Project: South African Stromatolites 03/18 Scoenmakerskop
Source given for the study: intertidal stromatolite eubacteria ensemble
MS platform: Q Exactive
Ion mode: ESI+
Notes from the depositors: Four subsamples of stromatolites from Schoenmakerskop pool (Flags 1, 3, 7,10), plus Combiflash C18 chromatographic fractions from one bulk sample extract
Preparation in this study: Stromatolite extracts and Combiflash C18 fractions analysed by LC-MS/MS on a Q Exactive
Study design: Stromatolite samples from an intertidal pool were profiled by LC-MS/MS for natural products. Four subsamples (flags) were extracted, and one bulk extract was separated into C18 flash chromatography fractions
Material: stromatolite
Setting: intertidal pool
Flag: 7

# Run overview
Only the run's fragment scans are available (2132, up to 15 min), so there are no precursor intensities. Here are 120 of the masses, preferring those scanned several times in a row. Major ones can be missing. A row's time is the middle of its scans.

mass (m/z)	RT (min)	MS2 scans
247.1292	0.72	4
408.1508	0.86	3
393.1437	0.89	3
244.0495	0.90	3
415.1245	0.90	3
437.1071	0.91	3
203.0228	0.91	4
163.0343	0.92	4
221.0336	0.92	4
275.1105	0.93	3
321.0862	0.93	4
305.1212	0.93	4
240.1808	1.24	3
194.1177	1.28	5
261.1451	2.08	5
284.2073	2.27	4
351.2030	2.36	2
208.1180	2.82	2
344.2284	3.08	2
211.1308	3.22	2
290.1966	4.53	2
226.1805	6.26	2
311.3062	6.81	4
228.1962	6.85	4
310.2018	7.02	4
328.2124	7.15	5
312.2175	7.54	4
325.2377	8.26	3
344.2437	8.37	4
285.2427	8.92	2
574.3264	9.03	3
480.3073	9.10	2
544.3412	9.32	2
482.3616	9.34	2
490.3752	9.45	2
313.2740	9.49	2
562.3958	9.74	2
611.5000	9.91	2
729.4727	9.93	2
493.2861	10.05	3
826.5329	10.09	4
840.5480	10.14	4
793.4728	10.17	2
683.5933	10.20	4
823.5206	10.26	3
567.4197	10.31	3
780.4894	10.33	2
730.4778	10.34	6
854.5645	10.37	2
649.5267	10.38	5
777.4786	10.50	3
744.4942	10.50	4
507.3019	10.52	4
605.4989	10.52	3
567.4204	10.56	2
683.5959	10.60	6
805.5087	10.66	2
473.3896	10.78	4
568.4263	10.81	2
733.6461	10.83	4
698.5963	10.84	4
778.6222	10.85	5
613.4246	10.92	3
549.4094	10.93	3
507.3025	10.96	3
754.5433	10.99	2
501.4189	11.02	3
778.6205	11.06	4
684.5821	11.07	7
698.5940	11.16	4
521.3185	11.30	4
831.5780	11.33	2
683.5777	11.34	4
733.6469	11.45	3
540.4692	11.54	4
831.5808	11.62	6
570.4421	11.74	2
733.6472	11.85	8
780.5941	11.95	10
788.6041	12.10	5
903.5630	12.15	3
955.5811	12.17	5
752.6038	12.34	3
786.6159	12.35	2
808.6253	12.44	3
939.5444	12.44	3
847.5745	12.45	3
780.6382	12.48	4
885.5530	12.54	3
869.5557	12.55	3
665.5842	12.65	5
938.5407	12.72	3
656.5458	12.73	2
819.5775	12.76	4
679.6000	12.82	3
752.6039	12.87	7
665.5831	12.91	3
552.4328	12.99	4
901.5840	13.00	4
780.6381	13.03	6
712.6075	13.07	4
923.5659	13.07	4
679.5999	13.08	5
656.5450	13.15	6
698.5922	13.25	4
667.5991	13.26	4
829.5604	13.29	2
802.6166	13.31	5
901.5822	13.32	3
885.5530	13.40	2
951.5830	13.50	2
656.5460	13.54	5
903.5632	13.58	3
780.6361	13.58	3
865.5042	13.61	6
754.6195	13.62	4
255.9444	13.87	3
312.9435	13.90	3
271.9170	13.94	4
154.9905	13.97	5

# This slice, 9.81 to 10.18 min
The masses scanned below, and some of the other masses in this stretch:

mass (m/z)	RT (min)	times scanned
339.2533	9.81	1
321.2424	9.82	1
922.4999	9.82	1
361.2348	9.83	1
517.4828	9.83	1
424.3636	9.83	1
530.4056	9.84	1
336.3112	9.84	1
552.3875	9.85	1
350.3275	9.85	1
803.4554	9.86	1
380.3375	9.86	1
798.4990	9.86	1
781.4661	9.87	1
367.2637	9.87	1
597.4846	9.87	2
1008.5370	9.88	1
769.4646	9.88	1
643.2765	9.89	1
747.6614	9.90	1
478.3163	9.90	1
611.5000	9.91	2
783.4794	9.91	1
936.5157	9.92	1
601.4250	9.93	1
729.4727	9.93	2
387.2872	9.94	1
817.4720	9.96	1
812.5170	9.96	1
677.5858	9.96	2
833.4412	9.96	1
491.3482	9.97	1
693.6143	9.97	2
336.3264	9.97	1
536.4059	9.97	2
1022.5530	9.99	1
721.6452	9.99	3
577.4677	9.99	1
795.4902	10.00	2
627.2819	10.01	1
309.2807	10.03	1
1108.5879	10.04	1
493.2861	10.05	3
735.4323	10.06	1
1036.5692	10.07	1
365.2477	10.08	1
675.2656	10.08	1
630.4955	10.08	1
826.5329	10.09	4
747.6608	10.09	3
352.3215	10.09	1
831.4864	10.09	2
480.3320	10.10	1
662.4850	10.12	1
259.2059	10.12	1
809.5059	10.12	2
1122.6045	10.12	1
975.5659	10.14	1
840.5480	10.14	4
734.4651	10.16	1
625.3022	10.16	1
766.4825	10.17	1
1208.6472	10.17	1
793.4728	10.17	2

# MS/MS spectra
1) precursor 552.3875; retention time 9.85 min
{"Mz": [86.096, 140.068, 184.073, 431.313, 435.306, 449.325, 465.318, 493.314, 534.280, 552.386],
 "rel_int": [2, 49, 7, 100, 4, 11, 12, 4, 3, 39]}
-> Best ion formula, uncertain: C29H55NNaO7+. (p = 0.50).
Peak assignments:
140.068 = C5H11NNaO2+
431.313 = C25H44NaO4+
465.318 = C25H46NaO6+
552.386 = C29H55NNaO7+ precursor

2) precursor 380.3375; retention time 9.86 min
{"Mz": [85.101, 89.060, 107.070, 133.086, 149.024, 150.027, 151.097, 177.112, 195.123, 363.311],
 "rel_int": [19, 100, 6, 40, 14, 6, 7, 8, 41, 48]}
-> [M+NH4]+ of C20H42O5; probably 3,6,9,12-Tetraoxatetracosan-1-ol, CCCCCCCCCCCCOCCOCCOCCOCCO or a near isomer. (p = 0.90). Class: Organooxygen compounds.
Peak assignments:
85.101 = C6H13+
107.070 = C4H11O3+
151.097 = C6H15O4+
195.123 = C8H19O5+
363.311 = C20H43O5+
Candidates for C20H42O5 [M+NH4]+, with the chance of each:
3,6,9,12-Tetraoxatetracosan-1-ol, CCCCCCCCCCCCOCCOCCOCCOCCO: 41%
2-[2-[2-[2-(3-methylundecoxy)ethoxy]ethoxy]ethoxy]ethanol, CCCCCCCCC(C)CCOCCOCCOCCOCCO: 6%
something else: 53%

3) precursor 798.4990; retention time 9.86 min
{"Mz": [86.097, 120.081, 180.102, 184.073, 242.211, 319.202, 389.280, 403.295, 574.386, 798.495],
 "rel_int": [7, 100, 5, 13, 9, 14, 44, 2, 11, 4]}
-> Small ions: 120.081 C8H10N+, 86.097 C5H12N+. Often a marker: 120.081 (phenylalanine immonium); isomers are possible.

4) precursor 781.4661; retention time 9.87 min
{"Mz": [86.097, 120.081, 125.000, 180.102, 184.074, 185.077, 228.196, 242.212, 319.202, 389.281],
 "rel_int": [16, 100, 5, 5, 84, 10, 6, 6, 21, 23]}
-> Small ions: 120.081 C8H10N+, 86.097 C5H12N+. Often a marker: 120.081 (phenylalanine immonium); isomers are possible.

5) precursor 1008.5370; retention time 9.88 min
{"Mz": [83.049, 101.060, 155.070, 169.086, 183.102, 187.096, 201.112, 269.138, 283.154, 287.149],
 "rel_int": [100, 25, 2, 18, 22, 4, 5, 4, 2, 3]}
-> Best ion formula, uncertain: C48H82NO21+. (p = 0.58).
Peak assignments:
83.049 = C5H7O+
101.060 = C5H9O2+
169.086 = C9H13O3+
183.102 = C10H15O3+
201.112 = C10H17O4+

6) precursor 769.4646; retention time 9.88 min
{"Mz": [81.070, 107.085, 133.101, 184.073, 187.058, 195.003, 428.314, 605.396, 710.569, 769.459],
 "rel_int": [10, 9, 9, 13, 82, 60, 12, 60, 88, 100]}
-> Small ions: 133.101 C10H13+, 107.085 C8H11+, 81.070 C6H9+.

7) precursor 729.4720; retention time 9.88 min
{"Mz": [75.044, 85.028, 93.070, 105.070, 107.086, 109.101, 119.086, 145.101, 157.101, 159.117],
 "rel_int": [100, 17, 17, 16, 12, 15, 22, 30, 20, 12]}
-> Best ion formula, uncertain: C46H65O7+. (p = 0.81).
Peak assignments:
75.044 = C3H7O2+
85.028 = C4H5O2+
93.070 = C7H9+
105.070 = C8H9+
107.086 = C8H11+
109.101 = C8H13+
119.086 = C9H11+
145.101 = C11H13+
157.101 = C12H13+
159.117 = C12H15+

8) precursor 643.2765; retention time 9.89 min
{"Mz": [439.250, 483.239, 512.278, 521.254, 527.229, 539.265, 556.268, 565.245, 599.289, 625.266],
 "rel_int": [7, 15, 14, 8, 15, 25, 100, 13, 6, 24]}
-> C35H39N4O8+; most likely C35H38N4O8 as [M+H]+. No structure assigned. (p = 0.86). Class: Tetrapyrroles and derivatives.
Peak assignments:
439.250 = C28H31N4O+
527.229 = C30H31N4O5+
565.245 = C33H33N4O5+
599.289 = C34H39N4O6+
625.266 = C35H37N4O7+

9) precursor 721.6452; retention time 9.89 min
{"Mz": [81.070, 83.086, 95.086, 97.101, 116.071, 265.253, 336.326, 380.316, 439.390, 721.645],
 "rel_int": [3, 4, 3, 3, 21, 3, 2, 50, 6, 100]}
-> Ranked ion formulas (unconfirmed): C44H85N2O5+ 0.56. If C44H85N2O5+: assigned ions: 439.390 C26H51N2O3+, 380.316 C23H42NO3+, 336.326 C22H42NO+, 265.253 C18H33O+, 116.071 C5H10NO2+, 97.101 C7H13+, 95.086 C7H11+, 83.086 C6H11+, 81.070 C6H9+.

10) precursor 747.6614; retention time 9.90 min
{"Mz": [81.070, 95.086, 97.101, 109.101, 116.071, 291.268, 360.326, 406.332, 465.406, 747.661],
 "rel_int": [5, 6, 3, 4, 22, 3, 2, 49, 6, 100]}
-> Small ions: 116.071 C5H10NO2+, 109.101 C8H13+, 97.101 C7H13+, 95.086 C7H11+, 81.070 C6H9+. Ranked ion formulas (unconfirmed): C46H87N2O5+ 0.42.

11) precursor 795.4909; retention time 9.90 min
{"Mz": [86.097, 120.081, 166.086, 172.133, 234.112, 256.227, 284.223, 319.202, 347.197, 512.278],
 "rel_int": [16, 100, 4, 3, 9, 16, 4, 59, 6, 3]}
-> Small ions: 120.081 C8H10N+, 86.097 C5H12N+. Often a marker: 120.081 (phenylalanine immonium); isomers are possible.

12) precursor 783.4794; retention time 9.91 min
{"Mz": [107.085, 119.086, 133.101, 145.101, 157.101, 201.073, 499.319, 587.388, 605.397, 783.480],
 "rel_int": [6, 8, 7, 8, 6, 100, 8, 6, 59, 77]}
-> C47H68NaO8+; most likely C47H68O8 as [M+Na]+. No structure assigned. (p = 0.81).
Peak assignments:
107.085 = C8H11+
119.086 = C9H11+
133.101 = C10H13+
145.101 = C11H13+
157.101 = C12H13+
201.073 = C7H14NaO5+
499.319 = C32H44NaO3+
587.388 = C40H52NaO2+
605.397 = C40H54NaO3+
783.480 = C47H68NaO8+ precursor

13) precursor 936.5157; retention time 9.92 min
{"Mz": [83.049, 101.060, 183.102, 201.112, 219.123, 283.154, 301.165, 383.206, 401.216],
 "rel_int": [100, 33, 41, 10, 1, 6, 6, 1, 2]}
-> Small ions: 101.060 C5H9O2+, 83.049 C5H7O+.

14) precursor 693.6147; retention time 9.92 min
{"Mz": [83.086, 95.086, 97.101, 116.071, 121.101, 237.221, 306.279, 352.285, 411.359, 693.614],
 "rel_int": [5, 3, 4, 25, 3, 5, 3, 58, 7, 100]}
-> C42H81N2O5+; most likely C42H80N2O5 as [M+H]+. No structure assigned. (p = 0.86). Class: Carboxylic acids and derivatives. This scan alone may not settle the call.
Peak assignments:
83.086 = C6H11+
95.086 = C7H11+
97.101 = C7H13+
116.071 = C5H10NO2+
121.101 = C9H13+
237.221 = C16H29O+
306.279 = C20H36NO+
352.285 = C21H38NO3+
411.359 = C24H47N2O3+
693.614 = C42H81N2O5+ precursor
Candidates for C42H80N2O5 [M+H]+, with the chance of each:
CCCCCCCCC=CCCCCCCCC(=O)OC(CCCCCCCCCC)CCCCCCCC(=O)NC(CCCN)C(=O)O: 12%
CCCCCCCCC=CCCCCCCCC(=O)OC(CCCCCCCCCCCCCCCC)CC(=O)NC(CCCN)C(=O)O (in silico): 5%
CCCCCCCCCCCCCCCC(CC(=O)NC(CCCN)C(=O)O)OC(=O)CCCCCCCCCC1CC1CCCCCC: 4%
something else: 79%

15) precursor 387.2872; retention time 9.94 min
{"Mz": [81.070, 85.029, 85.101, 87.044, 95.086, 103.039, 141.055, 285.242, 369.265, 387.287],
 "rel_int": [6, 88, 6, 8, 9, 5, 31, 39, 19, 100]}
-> Small ions: 141.055 C7H9O3+, 103.039 C4H7O3+, 95.086 C7H11+, 87.044 C4H7O2+, 85.101 C6H13+, 85.029 C4H5O2+, 81.070 C6H9+.

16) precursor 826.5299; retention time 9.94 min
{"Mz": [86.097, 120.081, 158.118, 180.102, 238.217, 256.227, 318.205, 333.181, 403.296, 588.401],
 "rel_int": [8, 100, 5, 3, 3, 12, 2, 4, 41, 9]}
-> Small ions: 120.081 C8H10N+, 86.097 C5H12N+. Often a marker: 120.081 (phenylalanine immonium); isomers are possible.

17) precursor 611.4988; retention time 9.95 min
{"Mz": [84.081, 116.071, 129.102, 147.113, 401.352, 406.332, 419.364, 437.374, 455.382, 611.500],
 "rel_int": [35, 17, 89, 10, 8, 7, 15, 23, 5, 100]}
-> Best ion formula, uncertain: C35H67N2O6+. (p = 0.66).
Peak assignments:
84.081 = C5H10N+
116.071 = C5H10NO2+
129.102 = C6H13N2O+
147.113 = C6H15N2O2+
406.332 = C25H44NO3+
419.364 = C26H47N2O2+
437.374 = C26H49N2O3+
611.500 = C35H67N2O6+ precursor

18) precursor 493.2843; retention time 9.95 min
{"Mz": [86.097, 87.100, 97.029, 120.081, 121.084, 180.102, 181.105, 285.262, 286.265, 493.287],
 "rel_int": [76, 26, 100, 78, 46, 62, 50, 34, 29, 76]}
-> Small ions: 120.081 C8H10N+, 97.029 C5H5O2+, 86.097 C5H12N+. Often a marker: 120.081 (phenylalanine immonium), 86.097 (leucine or isoleucine immonium); isomers are possible. Ranked ion formulas (unconfirmed): C25H41N4O4S+ 0.13.

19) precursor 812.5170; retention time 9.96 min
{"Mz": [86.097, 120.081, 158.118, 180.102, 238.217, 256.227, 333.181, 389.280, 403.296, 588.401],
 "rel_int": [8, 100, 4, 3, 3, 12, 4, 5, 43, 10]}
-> Small ions: 120.081 C8H10N+, 86.097 C5H12N+. Often a marker: 120.081 (phenylalanine immonium); isomers are possible.

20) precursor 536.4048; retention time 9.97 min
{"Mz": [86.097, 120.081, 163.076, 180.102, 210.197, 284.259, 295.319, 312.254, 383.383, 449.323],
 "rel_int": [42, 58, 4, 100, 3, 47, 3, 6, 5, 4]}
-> Small ions: 120.081 C8H10N+, 86.097 C5H12N+. Often a marker: 120.081 (phenylalanine immonium), 86.097 (leucine or isoleucine immonium); isomers are possible. Ranked ion formulas (unconfirmed): C30H54N3O5+ 0.17.

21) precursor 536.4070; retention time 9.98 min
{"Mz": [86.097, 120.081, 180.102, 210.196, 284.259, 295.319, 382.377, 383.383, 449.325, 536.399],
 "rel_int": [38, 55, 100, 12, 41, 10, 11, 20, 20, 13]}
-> Small ions: 120.081 C8H10N+, 86.097 C5H12N+. Often a marker: 120.081 (phenylalanine immonium), 86.097 (leucine or isoleucine immonium); isomers are possible.

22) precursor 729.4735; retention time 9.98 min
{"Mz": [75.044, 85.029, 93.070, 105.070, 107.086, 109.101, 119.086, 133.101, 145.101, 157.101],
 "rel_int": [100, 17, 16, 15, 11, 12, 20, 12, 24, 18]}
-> Best ion formula, uncertain: C46H65O7+. (p = 0.81).
Peak assignments:
75.044 = C3H7O2+
85.029 = C4H5O2+
93.070 = C7H9+
105.070 = C8H9+
107.086 = C8H11+
109.101 = C8H13+
119.086 = C9H11+
133.101 = C10H13+
145.101 = C11H13+
157.101 = C12H13+

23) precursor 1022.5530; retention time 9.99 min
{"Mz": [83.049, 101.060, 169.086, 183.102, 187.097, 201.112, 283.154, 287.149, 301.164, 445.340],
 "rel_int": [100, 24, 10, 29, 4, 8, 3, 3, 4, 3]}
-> Best ion formula, uncertain: C49H84NO21+. (p = 0.51).
Peak assignments:
83.049 = C5H7O+
101.060 = C5H9O2+
169.086 = C9H13O3+
183.102 = C10H15O3+
201.112 = C10H17O4+
301.164 = C15H25O6+

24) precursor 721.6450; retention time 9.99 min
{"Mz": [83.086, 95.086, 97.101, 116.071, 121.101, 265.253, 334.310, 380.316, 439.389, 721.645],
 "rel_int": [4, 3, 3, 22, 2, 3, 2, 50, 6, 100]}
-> Small ions: 116.071 C5H10NO2+, 97.101 C7H13+, 95.086 C7H11+, 83.086 C6H11+. Ranked ion formulas (unconfirmed): C44H85N2O5+ 0.49.

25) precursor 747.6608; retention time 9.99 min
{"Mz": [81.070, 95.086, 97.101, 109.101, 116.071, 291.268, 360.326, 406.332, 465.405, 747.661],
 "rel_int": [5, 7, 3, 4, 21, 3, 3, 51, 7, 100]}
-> Small ions: 116.071 C5H10NO2+, 109.101 C8H13+, 97.101 C7H13+, 95.086 C7H11+, 81.070 C6H9+. Ranked ion formulas (unconfirmed): C46H87N2O5+ 0.41.

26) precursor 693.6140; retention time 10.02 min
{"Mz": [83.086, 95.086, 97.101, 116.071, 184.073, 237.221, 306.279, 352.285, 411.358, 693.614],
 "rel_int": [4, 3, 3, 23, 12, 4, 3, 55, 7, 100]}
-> C42H81N2O5+; most likely C42H80N2O5 as [M+H]+. No structure assigned. (p = 0.79). Class: Carboxylic acids and derivatives. This scan alone may not settle the call.
Peak assignments:
83.086 = C6H11+
95.086 = C7H11+
97.101 = C7H13+
116.071 = C5H10NO2+
237.221 = C16H29O+
306.279 = C20H36NO+
352.285 = C21H38NO3+
411.358 = C24H47N2O3+
693.614 = C42H81N2O5+ precursor
Candidates for C42H80N2O5 [M+H]+, with the chance of each:
CCCCCCCCC=CCCCCCCCC(=O)OC(CCCCCCCCCC)CCCCCCCC(=O)NC(CCCN)C(=O)O: 10%
CCCCCCCCC=CCCCCCCCC(=O)OC(CCCCCCCCCCCCCCCC)CC(=O)NC(CCCN)C(=O)O (in silico): 5%
CCCCCCCCCCCCCCCC(CC(=O)NC(CCCN)C(=O)O)OC(=O)CCCCCCCCCC1CC1CCCCCC: 3%
something else: 82%

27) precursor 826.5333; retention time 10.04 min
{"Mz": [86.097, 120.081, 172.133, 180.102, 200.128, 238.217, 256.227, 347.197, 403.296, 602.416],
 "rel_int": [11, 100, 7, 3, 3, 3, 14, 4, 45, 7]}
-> Small ions: 120.081 C8H10N+, 86.097 C5H12N+. Often a marker: 120.081 (phenylalanine immonium); isomers are possible.

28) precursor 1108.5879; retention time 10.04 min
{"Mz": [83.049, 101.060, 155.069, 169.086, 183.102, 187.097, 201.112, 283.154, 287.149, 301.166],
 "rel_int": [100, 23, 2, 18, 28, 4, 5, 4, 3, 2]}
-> Best ion formula, uncertain: C53H90NO23+. (p = 0.65).
Peak assignments:
83.049 = C5H7O+
101.060 = C5H9O2+
169.086 = C9H13O3+
183.102 = C10H15O3+
187.097 = C9H15O4+
201.112 = C10H17O4+
283.154 = C15H23O5+

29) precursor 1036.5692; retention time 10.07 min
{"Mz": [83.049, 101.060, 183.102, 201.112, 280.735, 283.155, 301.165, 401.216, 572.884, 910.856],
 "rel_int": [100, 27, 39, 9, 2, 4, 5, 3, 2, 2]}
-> Best ion formula, uncertain: C50H86NO21+. (p = 0.66).
Peak assignments:
83.049 = C5H7O+
101.060 = C5H9O2+
183.102 = C10H15O3+
201.112 = C10H17O4+
301.165 = C15H25O6+

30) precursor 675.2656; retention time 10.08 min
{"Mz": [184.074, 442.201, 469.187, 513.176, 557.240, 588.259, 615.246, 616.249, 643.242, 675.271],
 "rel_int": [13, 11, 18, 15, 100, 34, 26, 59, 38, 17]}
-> Best ion formula, uncertain: C35H39N4O10+. (p = 0.51).
Peak assignments:
442.201 = C28H28NO4+
588.259 = C34H38NO8+
615.246 = C33H35N4O8+
643.242 = C34H35N4O9+
675.271 = C35H39N4O10+ precursor

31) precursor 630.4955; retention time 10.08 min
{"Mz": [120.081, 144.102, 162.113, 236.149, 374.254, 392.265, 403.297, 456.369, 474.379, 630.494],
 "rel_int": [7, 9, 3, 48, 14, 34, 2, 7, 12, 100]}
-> Best ion formula, uncertain: C35H68NO8+.
Peak assignments:
120.081 = C8H10N+
144.102 = C7H14NO2+
162.113 = C7H16NO3+
236.149 = C10H22NO5+
374.254 = C19H36NO6+
392.265 = C19H38NO7+
456.369 = C26H50NO5+
474.379 = C26H52NO6+
630.494 = C35H68NO8+ precursor

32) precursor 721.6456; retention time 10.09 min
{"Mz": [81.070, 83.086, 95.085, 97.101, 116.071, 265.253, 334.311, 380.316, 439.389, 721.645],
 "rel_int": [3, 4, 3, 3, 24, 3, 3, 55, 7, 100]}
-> Ranked ion formulas (unconfirmed): C44H85N2O5+ 0.54. If C44H85N2O5+: fragment formulas: 439.389 C26H51N2O3+, 380.316 C23H42NO3+, 334.311 C22H40NO+, 265.253 C18H33O+, 116.071 C5H10NO2+, 97.101 C7H13+, 95.085 C7H11+, 83.086 C6H11+, 81.070 C6H9+.

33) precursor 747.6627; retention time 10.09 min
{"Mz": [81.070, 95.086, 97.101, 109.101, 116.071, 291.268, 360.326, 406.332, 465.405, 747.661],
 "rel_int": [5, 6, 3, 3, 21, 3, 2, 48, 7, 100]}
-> Small ions: 116.071 C5H10NO2+, 109.101 C8H13+, 97.101 C7H13+, 95.086 C7H11+, 81.070 C6H9+. Ranked ion formulas (unconfirmed): C46H87N2O5+ 0.26.

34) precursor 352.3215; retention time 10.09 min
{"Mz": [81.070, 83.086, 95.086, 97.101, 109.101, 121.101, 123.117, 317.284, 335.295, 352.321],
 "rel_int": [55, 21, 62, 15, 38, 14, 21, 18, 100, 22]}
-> A weak lead: FA 22:3, C22H38O2, [M+NH4]+. (p = 0.55).
Peak assignments:
81.070 = C6H9+
83.086 = C6H11+
95.086 = C7H11+
97.101 = C7H13+
109.101 = C8H13+
121.101 = C9H13+
123.117 = C9H15+
317.284 = C22H37O+
335.295 = C22H39O2+
352.321 = C22H42NO2+ precursor

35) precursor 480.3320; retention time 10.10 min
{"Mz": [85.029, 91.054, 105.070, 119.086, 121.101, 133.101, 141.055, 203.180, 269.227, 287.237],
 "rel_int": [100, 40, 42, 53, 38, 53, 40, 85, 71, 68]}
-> C27H46NO6+; most likely C27H42O6 as [M+NH4]+. No structure assigned. (p = 0.87).
Peak assignments:
85.029 = C4H5O2+
91.054 = C7H7+
105.070 = C8H9+
119.086 = C9H11+
121.101 = C9H13+
133.101 = C10H13+
141.055 = C7H9O3+
203.180 = C15H23+
269.227 = C20H29+
287.237 = C20H31O+
Candidates for C27H42O6 [M+NH4]+, with the chance of each:
C=C(COCC(O)COC(=O)CCCC=CCC=CCC=CCC=CCCCCC)C(=O)O: 11%
something else: 89%

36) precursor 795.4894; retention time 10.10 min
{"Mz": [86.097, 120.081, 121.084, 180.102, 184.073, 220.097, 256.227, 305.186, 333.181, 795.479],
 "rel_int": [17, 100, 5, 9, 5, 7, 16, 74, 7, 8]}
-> Small ions: 120.081 C8H10N+, 86.097 C5H12N+. Often a marker: 120.081 (phenylalanine immonium); isomers are possible.

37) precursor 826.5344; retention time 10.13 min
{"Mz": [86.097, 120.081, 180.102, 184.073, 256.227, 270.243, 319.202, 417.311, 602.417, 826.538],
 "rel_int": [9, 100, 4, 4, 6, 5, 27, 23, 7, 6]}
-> Small ions: 120.081 C8H10N+, 86.097 C5H12N+. Often a marker: 120.081 (phenylalanine immonium); isomers are possible.

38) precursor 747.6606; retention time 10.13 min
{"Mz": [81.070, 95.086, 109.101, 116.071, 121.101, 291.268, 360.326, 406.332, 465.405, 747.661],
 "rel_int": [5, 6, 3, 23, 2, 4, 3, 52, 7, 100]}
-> Small ions: 116.071 C5H10NO2+, 109.101 C8H13+, 95.086 C7H11+, 81.070 C6H9+. Ranked ion formulas (unconfirmed): C46H87N2O5+ 0.40.

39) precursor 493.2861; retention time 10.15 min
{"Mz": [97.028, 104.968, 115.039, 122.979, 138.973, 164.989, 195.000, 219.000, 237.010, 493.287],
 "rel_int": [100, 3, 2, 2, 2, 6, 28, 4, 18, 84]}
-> Small ions: 97.028 C5H5O2+. Ranked ion formulas (unconfirmed): C21H41N4O9+ 0.13.

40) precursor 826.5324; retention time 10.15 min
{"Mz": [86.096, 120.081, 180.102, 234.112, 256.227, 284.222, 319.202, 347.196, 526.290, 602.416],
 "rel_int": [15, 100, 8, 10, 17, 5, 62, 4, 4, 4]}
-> Small ions: 120.081 C8H10N+, 86.096 C5H12N+. Often a marker: 120.081 (phenylalanine immonium); isomers are possible.

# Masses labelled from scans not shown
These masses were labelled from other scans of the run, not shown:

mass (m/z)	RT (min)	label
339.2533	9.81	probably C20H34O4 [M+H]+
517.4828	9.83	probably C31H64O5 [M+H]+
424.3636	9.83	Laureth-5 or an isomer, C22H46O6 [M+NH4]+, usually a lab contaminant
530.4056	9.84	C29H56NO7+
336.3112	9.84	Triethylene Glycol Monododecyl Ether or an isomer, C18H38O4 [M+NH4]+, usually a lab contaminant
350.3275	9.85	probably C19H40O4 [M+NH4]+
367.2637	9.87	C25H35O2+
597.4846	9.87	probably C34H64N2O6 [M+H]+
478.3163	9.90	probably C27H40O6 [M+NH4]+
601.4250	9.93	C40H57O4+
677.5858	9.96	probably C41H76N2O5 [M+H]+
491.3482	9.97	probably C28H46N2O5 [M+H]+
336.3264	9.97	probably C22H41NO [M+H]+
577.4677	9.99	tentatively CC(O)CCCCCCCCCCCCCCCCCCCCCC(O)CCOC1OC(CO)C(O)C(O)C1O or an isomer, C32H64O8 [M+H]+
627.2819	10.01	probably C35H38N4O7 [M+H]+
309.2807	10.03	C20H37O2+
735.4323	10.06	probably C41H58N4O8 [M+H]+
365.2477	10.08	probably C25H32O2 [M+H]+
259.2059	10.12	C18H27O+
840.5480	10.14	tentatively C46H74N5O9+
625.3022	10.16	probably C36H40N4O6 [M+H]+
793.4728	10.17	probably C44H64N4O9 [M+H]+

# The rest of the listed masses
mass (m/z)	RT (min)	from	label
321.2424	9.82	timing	probably [M+H-H2O]+ of the molecule that gives 339.2533 (C20H34O4)
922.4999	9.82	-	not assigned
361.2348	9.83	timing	probably [M+Na]+ of the molecule that gives 339.2533 (C20H34O4)
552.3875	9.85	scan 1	tentatively C29H55NNaO7+
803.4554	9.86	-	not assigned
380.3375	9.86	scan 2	likely 3,6,9,12-Tetraoxatetracosan-1-ol or an isomer, C20H42O5 [M+NH4]+, usually a lab contaminant
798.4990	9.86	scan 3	not assigned
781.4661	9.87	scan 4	not assigned
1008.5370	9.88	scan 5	tentatively C48H82NO21+
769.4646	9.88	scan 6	not assigned
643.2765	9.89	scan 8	probably C35H38N4O8 [M+H]+
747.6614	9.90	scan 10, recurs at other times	not assigned (perhaps background, or a peak's tail)
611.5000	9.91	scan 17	tentatively C35H67N2O6+
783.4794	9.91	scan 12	probably C47H68O8 [M+Na]+
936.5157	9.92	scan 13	not assigned
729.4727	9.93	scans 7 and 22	tentatively C46H65O7+
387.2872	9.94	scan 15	not assigned
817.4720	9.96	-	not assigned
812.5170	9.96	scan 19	not assigned
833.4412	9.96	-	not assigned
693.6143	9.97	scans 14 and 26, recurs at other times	probably C42H80N2O5 [M+H]+ (perhaps background, or a peak's tail)
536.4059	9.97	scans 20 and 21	not assigned
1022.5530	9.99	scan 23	tentatively C49H84NO21+
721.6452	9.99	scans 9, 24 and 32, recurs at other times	not assigned (perhaps background, or a peak's tail)
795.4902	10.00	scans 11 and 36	not assigned
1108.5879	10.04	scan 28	tentatively C53H90NO23+
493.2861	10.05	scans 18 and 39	not assigned
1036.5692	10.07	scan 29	tentatively C50H86NO21+
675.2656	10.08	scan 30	tentatively C35H39N4O10+
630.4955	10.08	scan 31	tentatively C35H68NO8+
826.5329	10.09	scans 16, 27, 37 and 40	not assigned
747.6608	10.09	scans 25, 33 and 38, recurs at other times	not assigned (perhaps background, or a peak's tail)
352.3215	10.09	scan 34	tentatively FA 22:3, C22H38O2 [M+NH4]+
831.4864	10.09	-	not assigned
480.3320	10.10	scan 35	probably C27H42O6 [M+NH4]+
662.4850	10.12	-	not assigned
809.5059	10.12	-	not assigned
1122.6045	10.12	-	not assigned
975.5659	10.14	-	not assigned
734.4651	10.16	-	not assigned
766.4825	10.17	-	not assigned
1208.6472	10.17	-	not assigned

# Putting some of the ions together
- At 9.81 min, 3 masses probably come from one molecule, C20H34O4: 339.2533 [M+H]+, 361.2348 [M+Na]+ and 321.2424 [M+H-H2O]+.